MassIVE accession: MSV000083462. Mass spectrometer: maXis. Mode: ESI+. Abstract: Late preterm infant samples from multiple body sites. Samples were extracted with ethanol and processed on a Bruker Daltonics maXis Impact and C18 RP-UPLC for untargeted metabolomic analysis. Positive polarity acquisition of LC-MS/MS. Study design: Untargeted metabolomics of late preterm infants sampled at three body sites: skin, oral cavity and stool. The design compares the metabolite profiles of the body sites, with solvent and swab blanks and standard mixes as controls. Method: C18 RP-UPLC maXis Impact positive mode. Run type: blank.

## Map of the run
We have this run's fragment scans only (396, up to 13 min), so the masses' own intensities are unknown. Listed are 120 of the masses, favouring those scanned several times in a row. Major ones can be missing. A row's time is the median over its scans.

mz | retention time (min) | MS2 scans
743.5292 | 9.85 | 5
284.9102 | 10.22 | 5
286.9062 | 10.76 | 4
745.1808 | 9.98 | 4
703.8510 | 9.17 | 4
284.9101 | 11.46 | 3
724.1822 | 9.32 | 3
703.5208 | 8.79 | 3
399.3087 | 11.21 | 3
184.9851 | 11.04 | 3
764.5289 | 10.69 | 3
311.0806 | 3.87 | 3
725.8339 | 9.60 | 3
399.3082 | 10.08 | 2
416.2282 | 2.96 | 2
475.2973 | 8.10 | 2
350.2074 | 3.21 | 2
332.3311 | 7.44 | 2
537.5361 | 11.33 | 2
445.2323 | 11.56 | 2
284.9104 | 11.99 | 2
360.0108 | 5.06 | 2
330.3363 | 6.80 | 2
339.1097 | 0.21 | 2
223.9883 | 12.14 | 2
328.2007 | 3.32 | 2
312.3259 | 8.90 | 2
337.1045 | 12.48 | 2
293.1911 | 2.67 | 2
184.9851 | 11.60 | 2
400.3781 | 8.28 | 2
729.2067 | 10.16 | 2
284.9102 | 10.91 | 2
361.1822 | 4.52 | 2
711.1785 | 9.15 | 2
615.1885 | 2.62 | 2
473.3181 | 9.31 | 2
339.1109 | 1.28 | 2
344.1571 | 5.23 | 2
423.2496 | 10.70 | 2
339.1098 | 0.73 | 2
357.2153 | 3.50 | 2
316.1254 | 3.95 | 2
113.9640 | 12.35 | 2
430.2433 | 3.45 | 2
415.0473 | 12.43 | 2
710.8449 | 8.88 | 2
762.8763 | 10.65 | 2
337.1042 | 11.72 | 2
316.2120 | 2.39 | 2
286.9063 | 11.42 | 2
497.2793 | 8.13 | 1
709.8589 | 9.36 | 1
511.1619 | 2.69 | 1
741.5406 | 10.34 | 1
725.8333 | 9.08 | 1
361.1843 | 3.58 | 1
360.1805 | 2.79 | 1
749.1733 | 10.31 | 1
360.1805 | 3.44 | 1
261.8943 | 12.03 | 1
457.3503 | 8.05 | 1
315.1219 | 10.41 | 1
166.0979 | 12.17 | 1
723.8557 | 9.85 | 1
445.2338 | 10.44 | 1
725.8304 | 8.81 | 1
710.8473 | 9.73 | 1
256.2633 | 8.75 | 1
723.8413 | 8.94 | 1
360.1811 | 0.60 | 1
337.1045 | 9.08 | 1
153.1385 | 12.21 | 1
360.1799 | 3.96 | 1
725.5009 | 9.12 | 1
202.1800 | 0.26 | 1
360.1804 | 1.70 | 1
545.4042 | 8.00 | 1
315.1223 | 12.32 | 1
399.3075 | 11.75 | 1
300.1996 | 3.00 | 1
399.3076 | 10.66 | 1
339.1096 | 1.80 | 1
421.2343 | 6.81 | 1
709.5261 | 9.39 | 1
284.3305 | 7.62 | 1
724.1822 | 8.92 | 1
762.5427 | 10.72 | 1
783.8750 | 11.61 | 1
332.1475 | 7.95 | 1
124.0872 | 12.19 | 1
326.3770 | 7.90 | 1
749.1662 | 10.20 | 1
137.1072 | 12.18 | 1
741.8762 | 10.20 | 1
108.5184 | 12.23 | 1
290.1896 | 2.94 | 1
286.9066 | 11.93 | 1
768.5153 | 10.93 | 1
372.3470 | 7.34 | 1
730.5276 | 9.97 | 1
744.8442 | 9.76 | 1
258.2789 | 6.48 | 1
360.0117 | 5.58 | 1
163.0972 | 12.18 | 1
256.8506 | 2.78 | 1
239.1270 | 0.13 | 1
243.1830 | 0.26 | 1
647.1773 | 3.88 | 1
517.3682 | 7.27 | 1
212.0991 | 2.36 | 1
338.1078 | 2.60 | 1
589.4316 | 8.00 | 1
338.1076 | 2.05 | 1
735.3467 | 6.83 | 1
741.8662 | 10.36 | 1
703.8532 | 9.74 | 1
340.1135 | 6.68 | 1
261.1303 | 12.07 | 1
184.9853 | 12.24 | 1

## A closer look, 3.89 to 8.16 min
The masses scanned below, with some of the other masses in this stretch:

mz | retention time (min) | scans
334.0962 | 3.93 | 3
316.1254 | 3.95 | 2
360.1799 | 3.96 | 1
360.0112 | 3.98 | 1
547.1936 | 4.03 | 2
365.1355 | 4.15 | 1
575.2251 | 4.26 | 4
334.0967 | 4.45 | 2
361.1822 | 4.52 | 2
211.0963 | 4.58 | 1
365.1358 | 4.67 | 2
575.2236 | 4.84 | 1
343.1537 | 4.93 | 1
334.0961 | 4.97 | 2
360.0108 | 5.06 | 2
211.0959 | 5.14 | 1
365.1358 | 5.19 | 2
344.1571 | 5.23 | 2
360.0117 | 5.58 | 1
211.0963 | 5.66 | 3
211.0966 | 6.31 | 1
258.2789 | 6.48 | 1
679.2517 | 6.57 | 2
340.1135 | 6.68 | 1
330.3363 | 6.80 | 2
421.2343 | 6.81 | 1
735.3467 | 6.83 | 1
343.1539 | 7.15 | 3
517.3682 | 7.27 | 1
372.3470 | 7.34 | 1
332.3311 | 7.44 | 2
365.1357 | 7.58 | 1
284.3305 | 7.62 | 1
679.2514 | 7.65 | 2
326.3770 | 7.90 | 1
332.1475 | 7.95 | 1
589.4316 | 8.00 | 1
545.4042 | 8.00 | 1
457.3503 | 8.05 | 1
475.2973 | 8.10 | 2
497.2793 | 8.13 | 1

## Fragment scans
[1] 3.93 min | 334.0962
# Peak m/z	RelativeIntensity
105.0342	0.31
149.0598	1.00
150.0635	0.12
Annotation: Unassigned.

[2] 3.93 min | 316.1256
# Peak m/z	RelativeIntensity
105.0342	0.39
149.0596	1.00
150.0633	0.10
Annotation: Likely Diethylene glycol dibenzoate, O=C(OCCOCCOC(=O)c1ccccc1)c1ccccc1 (C18H18O5, [M+H]+). What was isolated is the M+1 isotope of that ion.

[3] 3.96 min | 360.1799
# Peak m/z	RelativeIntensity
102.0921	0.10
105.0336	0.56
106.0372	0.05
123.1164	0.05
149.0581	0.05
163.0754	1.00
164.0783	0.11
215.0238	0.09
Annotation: [M+NH4]+ of C20H22O5; best candidate, uncertain: Di(propylene glycol) dibenzoate, CC(COCC(C)OC(=O)c1ccccc1)OC(=O)c1ccccc1. Likely class: Benzene and substituted derivatives.
Annotated peaks:
- m/z 163.0754 C10H11O2+
- m/z 149.0581 C9H9O2+
- m/z 123.1164 C9H15+
- m/z 105.0336 C7H5O+
Candidates for C20H22O5 [M+NH4]+, with the chance of each:
- Di(propylene glycol) dibenzoate, CC(COCC(C)OC(=O)c1ccccc1)OC(=O)c1ccccc1 (62%)
- 2-(2-benzoyloxypropoxy)propyl benzoate, CC(COC(=O)c1ccccc1)OCC(C)OC(=O)c1ccccc1 (14%)
- 2-(1-benzoyloxypropan-2-yloxy)propyl benzoate, CC(COC(=O)c1ccccc1)OC(C)COC(=O)c1ccccc1 (6%)
- 3-(3-benzoyloxypropoxy)propyl benzoate, O=C(OCCCOCCCOC(=O)c1ccccc1)c1ccccc1 (4%)
- none of these (14%)

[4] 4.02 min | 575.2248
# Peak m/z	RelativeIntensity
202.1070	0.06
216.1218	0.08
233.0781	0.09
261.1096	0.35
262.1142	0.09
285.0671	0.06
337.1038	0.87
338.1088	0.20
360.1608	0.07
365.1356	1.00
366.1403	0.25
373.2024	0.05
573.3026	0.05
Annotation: C31H36NaO9+; most likely C31H36O9 as [M+Na]+. No structure assigned.
Annotated peaks:
- m/z 233.0781 C11H14NaO4+

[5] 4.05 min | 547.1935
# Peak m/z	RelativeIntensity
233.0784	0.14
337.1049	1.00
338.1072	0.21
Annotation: Ranked ion formulas (unconfirmed): C26H31N2O11+, score 0.11.

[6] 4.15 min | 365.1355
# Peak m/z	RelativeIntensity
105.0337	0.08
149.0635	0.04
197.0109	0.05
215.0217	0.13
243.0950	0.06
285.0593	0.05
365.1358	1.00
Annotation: Ion formula probably C20H22NaO5+. This scan alone may not settle the call.

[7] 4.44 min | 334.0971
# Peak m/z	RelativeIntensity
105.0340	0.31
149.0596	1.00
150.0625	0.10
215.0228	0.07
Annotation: Not annotated.

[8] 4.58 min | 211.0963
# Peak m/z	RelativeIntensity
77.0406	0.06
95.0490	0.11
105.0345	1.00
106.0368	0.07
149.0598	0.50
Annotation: Likely 2-(2-Hydroxyethoxy)ethyl benzoate, O=C(OCCOCCO)c1ccccc1 (C11H14O4, [M+H]+). Likely class: Benzene and substituted derivatives.
Annotated peaks:
- m/z 149.0598 C9H9O2+ (loss of C2H6O2)
- m/z 105.0345 C7H5O+ benzoyl
- m/z 95.0490 C6H7O+
Candidates for C11H14O4 [M+H]+, with the chance of each:
- 2-(2-Hydroxyethoxy)ethyl benzoate, O=C(OCCOCCO)c1ccccc1 (75%)
- none of these (25%)

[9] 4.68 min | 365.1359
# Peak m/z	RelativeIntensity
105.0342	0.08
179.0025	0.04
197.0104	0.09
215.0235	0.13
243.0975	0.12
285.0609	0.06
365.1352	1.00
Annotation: Ion formula probably C20H22NaO5+. This scan alone may not settle the call.

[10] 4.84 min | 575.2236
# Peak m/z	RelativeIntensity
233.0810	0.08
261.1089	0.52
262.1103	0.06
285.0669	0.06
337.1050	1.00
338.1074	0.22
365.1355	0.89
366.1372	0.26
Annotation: C31H36NaO9+; most likely C31H36O9 as [M+Na]+. No structure assigned.
Annotated peaks:
- m/z 261.1089 C13H18NaO4+

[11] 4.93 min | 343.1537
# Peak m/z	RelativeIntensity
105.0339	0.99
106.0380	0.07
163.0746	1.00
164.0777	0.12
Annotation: [M+H]+ of C20H22O5; best candidate, uncertain: Di(propylene glycol) dibenzoate, CC(COCC(C)OC(=O)c1ccccc1)OC(=O)c1ccccc1. Likely class: Benzene and substituted derivatives.
Annotated peaks:
- m/z 163.0746 C10H11O2+
- m/z 105.0339 C7H5O+
Candidates for C20H22O5 [M+H]+, with the chance of each:
- Di(propylene glycol) dibenzoate, CC(COCC(C)OC(=O)c1ccccc1)OC(=O)c1ccccc1 (61%)
- 2-(2-benzoyloxypropoxy)propyl benzoate, CC(COC(=O)c1ccccc1)OCC(C)OC(=O)c1ccccc1 (11%)
- 3-(3-benzoyloxypropoxy)propyl benzoate, O=C(OCCCOCCCOC(=O)c1ccccc1)c1ccccc1 (10%)
- 2-(1-benzoyloxypropan-2-yloxy)propyl benzoate, CC(COC(=O)c1ccccc1)OC(C)COC(=O)c1ccccc1 (9%)
- none of these (9%)

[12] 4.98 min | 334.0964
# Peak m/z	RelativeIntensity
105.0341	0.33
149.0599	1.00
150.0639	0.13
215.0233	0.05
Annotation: No annotation.

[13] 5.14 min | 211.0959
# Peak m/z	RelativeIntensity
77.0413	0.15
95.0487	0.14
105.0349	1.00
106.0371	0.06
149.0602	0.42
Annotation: Likely 2-(2-Hydroxyethoxy)ethyl benzoate, O=C(OCCOCCO)c1ccccc1 (C11H14O4, [M+H]+).
Annotated peaks:
- m/z 149.0602 C9H9O2+ (loss of C2H6O2)
- m/z 105.0349 C7H5O+ benzoyl
- m/z 95.0487 C6H7O+
Candidates for C11H14O4 [M+H]+, with the chance of each:
- 2-(2-Hydroxyethoxy)ethyl benzoate, O=C(OCCOCCO)c1ccccc1 (74%)
- none of these (26%)

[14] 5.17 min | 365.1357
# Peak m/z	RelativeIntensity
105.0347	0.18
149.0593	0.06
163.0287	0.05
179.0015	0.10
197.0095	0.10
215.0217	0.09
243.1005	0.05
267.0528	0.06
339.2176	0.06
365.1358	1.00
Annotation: Ion formula probably C20H22NaO5+. This scan alone may not settle the call.

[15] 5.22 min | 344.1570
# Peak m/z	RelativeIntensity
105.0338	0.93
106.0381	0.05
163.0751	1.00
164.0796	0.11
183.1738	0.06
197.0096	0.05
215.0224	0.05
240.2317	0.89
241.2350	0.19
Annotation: Ion formula probably C20H23O5+. What was isolated is the M+1 isotope of that ion.

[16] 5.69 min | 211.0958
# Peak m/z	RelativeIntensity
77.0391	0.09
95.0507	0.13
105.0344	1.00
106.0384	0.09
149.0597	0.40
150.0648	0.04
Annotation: Likely 2-(2-Hydroxyethoxy)ethyl benzoate, O=C(OCCOCCO)c1ccccc1 (C11H14O4, [M+H]+). Likely class: Benzene and substituted derivatives.
Annotated peaks:
- m/z 149.0597 C9H9O2+ (loss of C2H6O2)
- m/z 105.0344 C7H5O+ benzoyl
- m/z 95.0507 C6H7O+
- m/z 77.0391 C6H5+ phenyl
Candidates for C11H14O4 [M+H]+, with the chance of each:
- 2-(2-Hydroxyethoxy)ethyl benzoate, O=C(OCCOCCO)c1ccccc1 (74%)
- none of these (26%)

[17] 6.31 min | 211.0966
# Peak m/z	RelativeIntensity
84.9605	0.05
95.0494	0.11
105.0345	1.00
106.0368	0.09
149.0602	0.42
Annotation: Likely 2-(2-Hydroxyethoxy)ethyl benzoate, O=C(OCCOCCO)c1ccccc1 (C11H14O4, [M+H]+).
Annotated peaks:
- m/z 149.0602 C9H9O2+ (loss of C2H6O2)
- m/z 105.0345 C7H5O+ benzoyl
- m/z 95.0494 C6H7O+
Candidates for C11H14O4 [M+H]+, with the chance of each:
- 2-(2-Hydroxyethoxy)ethyl benzoate, O=C(OCCOCCO)c1ccccc1 (74%)
- none of these (26%)

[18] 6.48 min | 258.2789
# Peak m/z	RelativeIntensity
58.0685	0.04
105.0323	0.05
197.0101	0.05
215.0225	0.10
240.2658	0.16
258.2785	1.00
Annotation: Ion formula probably C16H36NO+.

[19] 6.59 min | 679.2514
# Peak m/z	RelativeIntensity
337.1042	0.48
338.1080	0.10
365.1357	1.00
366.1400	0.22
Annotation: Ion formula probably C38H40NaO10+. Another ion of the same compound would help confirm this.

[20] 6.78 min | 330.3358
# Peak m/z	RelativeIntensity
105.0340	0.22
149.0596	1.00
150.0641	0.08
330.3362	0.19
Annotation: The ion is C20H44NO2+.

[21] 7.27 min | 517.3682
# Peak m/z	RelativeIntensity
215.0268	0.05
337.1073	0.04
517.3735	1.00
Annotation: Ion formula probably C26H54NaO8+. This scan alone may not settle the call.

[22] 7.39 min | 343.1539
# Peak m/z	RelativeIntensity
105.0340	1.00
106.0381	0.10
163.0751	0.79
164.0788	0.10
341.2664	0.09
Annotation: [M+H]+ of C20H22O5; best candidate, uncertain: Di(propylene glycol) dibenzoate, CC(COCC(C)OC(=O)c1ccccc1)OC(=O)c1ccccc1. Likely class: Benzene and substituted derivatives.
Annotated peaks:
- m/z 163.0751 C10H11O2+
- m/z 105.0340 C7H5O+
Candidates for C20H22O5 [M+H]+, with the chance of each:
- Di(propylene glycol) dibenzoate, CC(COCC(C)OC(=O)c1ccccc1)OC(=O)c1ccccc1 (60%)
- 2-(2-benzoyloxypropoxy)propyl benzoate, CC(COC(=O)c1ccccc1)OCC(C)OC(=O)c1ccccc1 (11%)
- 3-(3-benzoyloxypropoxy)propyl benzoate, O=C(OCCCOCCCOC(=O)c1ccccc1)c1ccccc1 (10%)
- 2-(1-benzoyloxypropan-2-yloxy)propyl benzoate, CC(COC(=O)c1ccccc1)OC(C)COC(=O)c1ccccc1 (9%)
- none of these (10%)

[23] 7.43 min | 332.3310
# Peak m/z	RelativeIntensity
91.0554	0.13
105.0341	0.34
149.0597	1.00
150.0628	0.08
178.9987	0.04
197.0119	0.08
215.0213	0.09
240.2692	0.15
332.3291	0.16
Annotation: Ion formula probably C23H42N+. Much of the strong signal is not assigned to this ion.

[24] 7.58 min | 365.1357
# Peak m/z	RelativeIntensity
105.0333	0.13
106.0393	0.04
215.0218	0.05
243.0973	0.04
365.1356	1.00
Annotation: Tentatively Di(propylene glycol) dibenzoate, CC(COCC(C)OC(=O)c1ccccc1)OC(=O)c1ccccc1 or a related isomer (C20H22O5, [M+Na]+). This scan alone may not settle the call.
Annotated peaks:
- m/z 365.1356 C20H22NaO5+ precursor
- m/z 243.0973 C13H16NaO3+
- m/z 105.0333 C7H5O+
Candidates for C20H22O5 [M+Na]+, with the chance of each:
- Di(propylene glycol) dibenzoate, CC(COCC(C)OC(=O)c1ccccc1)OC(=O)c1ccccc1 (10%)
- 3-(3-benzoyloxypropoxy)propyl benzoate, O=C(OCCCOCCCOC(=O)c1ccccc1)c1ccccc1 (5%)
- 2-(2-benzoyloxypropoxy)propyl benzoate, CC(COC(=O)c1ccccc1)OCC(C)OC(=O)c1ccccc1 (4%)
- [2-(benzoyloxymethyl)-2-(hydroxymethyl)butyl] benzoate, CCC(CO)(COC(=O)c1ccccc1)COC(=O)c1ccccc1 (3%)
- none of these (78%)

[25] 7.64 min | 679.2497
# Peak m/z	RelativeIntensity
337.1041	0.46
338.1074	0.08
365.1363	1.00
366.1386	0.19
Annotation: Ranked ion formulas (unconfirmed): C29H43O18+, score 0.10.

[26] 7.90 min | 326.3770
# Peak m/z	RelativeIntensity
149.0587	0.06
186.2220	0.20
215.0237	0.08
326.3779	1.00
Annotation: Likely Didecyl-dimethylammonium, CCCCCCCCCC[N+](C)(C)CCCCCCCCCC or a close isomer (C22H48N, [M]+). Likely class: Organonitrogen compounds.
Annotated peaks:
- m/z 326.3779 C22H48N+ precursor
- m/z 186.2220 C12H28N+

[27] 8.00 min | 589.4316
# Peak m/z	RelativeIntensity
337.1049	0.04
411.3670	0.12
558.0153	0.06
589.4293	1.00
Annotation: Ion formula probably C30H62NaO9+. Another ion of the same compound would help confirm this.

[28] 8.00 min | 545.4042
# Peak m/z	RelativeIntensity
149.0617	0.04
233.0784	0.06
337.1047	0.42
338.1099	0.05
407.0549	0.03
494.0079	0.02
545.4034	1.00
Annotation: Ion formula probably C28H58NaO8+. Another ion of the same compound would help confirm this.

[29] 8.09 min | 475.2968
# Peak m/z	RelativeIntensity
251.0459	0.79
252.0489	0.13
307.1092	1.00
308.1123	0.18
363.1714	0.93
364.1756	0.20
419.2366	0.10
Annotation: [M+H]+ of C28H43O4P; best candidate, uncertain: bis(2,4-ditert-butylphenyl) hydrogen phosphate, CC(C)(C)c1ccc(OP(=O)(O)Oc2ccc(C(C)(C)C)cc2C(C)(C)C)c(C(C)(C)C)c1. Likely class: Organic phosphoric acids and derivatives.
Annotated peaks:
- m/z 419.2366 C24H36O4P+ (loss of C4H8)
- m/z 363.1714 C20H28O4P+
- m/z 307.1092 C16H20O4P+
- m/z 251.0459 C12H12O4P+
Candidates for C28H43O4P [M+H]+, with the chance of each:
- bis(2,4-ditert-butylphenyl) hydrogen phosphate, CC(C)(C)c1ccc(OP(=O)(O)Oc2ccc(C(C)(C)C)cc2C(C)(C)C)c(C(C)(C)C)c1 (57%)
- none of these (43%)

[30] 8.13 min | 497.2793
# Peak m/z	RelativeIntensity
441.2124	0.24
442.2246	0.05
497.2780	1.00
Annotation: Comes out with scan 29, and the two masses fit one molecule, C28H43O4P, as [M+H]+ there and [M+Na]+ here. [M+Na]+ of C28H43O4P; best candidate, uncertain: bis(2,4-ditert-butylphenyl) hydrogen phosphate, CC(C)(C)c1ccc(OP(=O)(O)Oc2ccc(C(C)(C)C)cc2C(C)(C)C)c(C(C)(C)C)c1. Likely class: Organic phosphoric acids and derivatives. Another ion of the same compound would help confirm this.
Annotated peaks:
- m/z 497.2780 C28H43NaO4P+ precursor
- m/z 441.2124 C24H35NaO4P+ (loss of C4H8)

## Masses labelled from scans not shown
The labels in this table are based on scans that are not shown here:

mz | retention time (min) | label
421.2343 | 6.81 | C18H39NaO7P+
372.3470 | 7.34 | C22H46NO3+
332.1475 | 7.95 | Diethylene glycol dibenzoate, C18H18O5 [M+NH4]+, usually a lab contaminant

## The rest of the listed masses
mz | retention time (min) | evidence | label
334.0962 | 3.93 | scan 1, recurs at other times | unknown (perhaps background, or a peak's tail)
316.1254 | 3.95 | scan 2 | perhaps an isotope peak of C18H19O5+
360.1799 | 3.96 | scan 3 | tentatively Di(propylene glycol) dibenzoate, C20H22O5 [M+NH4]+, usually a lab contaminant
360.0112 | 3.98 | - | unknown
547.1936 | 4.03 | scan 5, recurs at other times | unknown (perhaps background, or a peak's tail)
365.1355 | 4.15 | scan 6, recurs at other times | tentatively C20H22NaO5+ (perhaps background, or a peak's tail)
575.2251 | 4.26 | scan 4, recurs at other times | probably C31H36O9 [M+Na]+ (perhaps background, or a peak's tail)
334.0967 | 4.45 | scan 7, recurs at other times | unknown (perhaps background, or a peak's tail)
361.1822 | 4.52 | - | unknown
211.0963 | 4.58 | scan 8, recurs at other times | likely 2-(2-Hydroxyethoxy)ethyl benzoate, C11H14O4 [M+H]+, usually a lab contaminant (perhaps background, or a peak's tail)
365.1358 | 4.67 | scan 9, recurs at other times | tentatively C20H22NaO5+ (perhaps background, or a peak's tail)
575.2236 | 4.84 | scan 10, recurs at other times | probably C31H36O9 [M+Na]+ (perhaps background, or a peak's tail)
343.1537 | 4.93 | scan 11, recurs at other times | tentatively Di(propylene glycol) dibenzoate, C20H22O5 [M+H]+, usually a lab contaminant (perhaps background, or a peak's tail)
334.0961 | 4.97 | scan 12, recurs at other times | unknown (perhaps background, or a peak's tail)
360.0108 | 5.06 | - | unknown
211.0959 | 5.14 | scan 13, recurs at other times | likely 2-(2-Hydroxyethoxy)ethyl benzoate, C11H14O4 [M+H]+, usually a lab contaminant (perhaps background, or a peak's tail)
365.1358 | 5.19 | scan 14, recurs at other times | tentatively C20H22NaO5+ (perhaps background, or a peak's tail)
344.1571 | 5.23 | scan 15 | perhaps an isotope peak of C20H23O5+
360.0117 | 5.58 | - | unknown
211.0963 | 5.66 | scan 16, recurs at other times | likely 2-(2-Hydroxyethoxy)ethyl benzoate, C11H14O4 [M+H]+, usually a lab contaminant (perhaps background, or a peak's tail)
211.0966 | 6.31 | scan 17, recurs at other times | likely 2-(2-Hydroxyethoxy)ethyl benzoate, C11H14O4 [M+H]+, usually a lab contaminant (perhaps background, or a peak's tail)
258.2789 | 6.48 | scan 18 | tentatively C16H36NO+
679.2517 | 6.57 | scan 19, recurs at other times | tentatively C38H40NaO10+ (perhaps background, or a peak's tail)
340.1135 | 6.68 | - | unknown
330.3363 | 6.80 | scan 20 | probably C20H44NO2+
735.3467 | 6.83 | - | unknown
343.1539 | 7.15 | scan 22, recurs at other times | tentatively Di(propylene glycol) dibenzoate, C20H22O5 [M+H]+, usually a lab contaminant (perhaps background, or a peak's tail)
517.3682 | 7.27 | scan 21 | tentatively C26H54NaO8+
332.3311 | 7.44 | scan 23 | tentatively C23H42N+ (the spectrum may be mixed)
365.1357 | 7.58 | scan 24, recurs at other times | tentatively Di(propylene glycol) dibenzoate or an isomer, C20H22O5 [M+Na]+, usually a lab contaminant (perhaps background, or a peak's tail)
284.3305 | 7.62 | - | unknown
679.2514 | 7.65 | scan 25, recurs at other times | unknown (perhaps background, or a peak's tail)
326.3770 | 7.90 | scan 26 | likely Didecyl-dimethylammonium or an isomer, C22H48N [M]+, usually a lab contaminant
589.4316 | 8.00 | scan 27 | tentatively C30H62NaO9+
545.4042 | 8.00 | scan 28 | tentatively C28H58NaO8+
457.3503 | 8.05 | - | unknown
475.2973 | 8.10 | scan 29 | tentatively bis(2,4-ditert-butylphenyl) hydrogen phosphate, C28H43O4P [M+H]+, usually a lab contaminant
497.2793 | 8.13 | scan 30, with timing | probably [M+Na]+ of the molecule that gives 475.2973 (C28H43O4P), usually a lab contaminant

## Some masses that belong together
- At 8.10 min, 2 masses probably come from one molecule, tentatively bis(2,4-ditert-butylphenyl) hydrogen phosphate (C28H43O4P), usually a lab contaminant: 475.2973 [M+H]+ and 497.2793 [M+Na]+.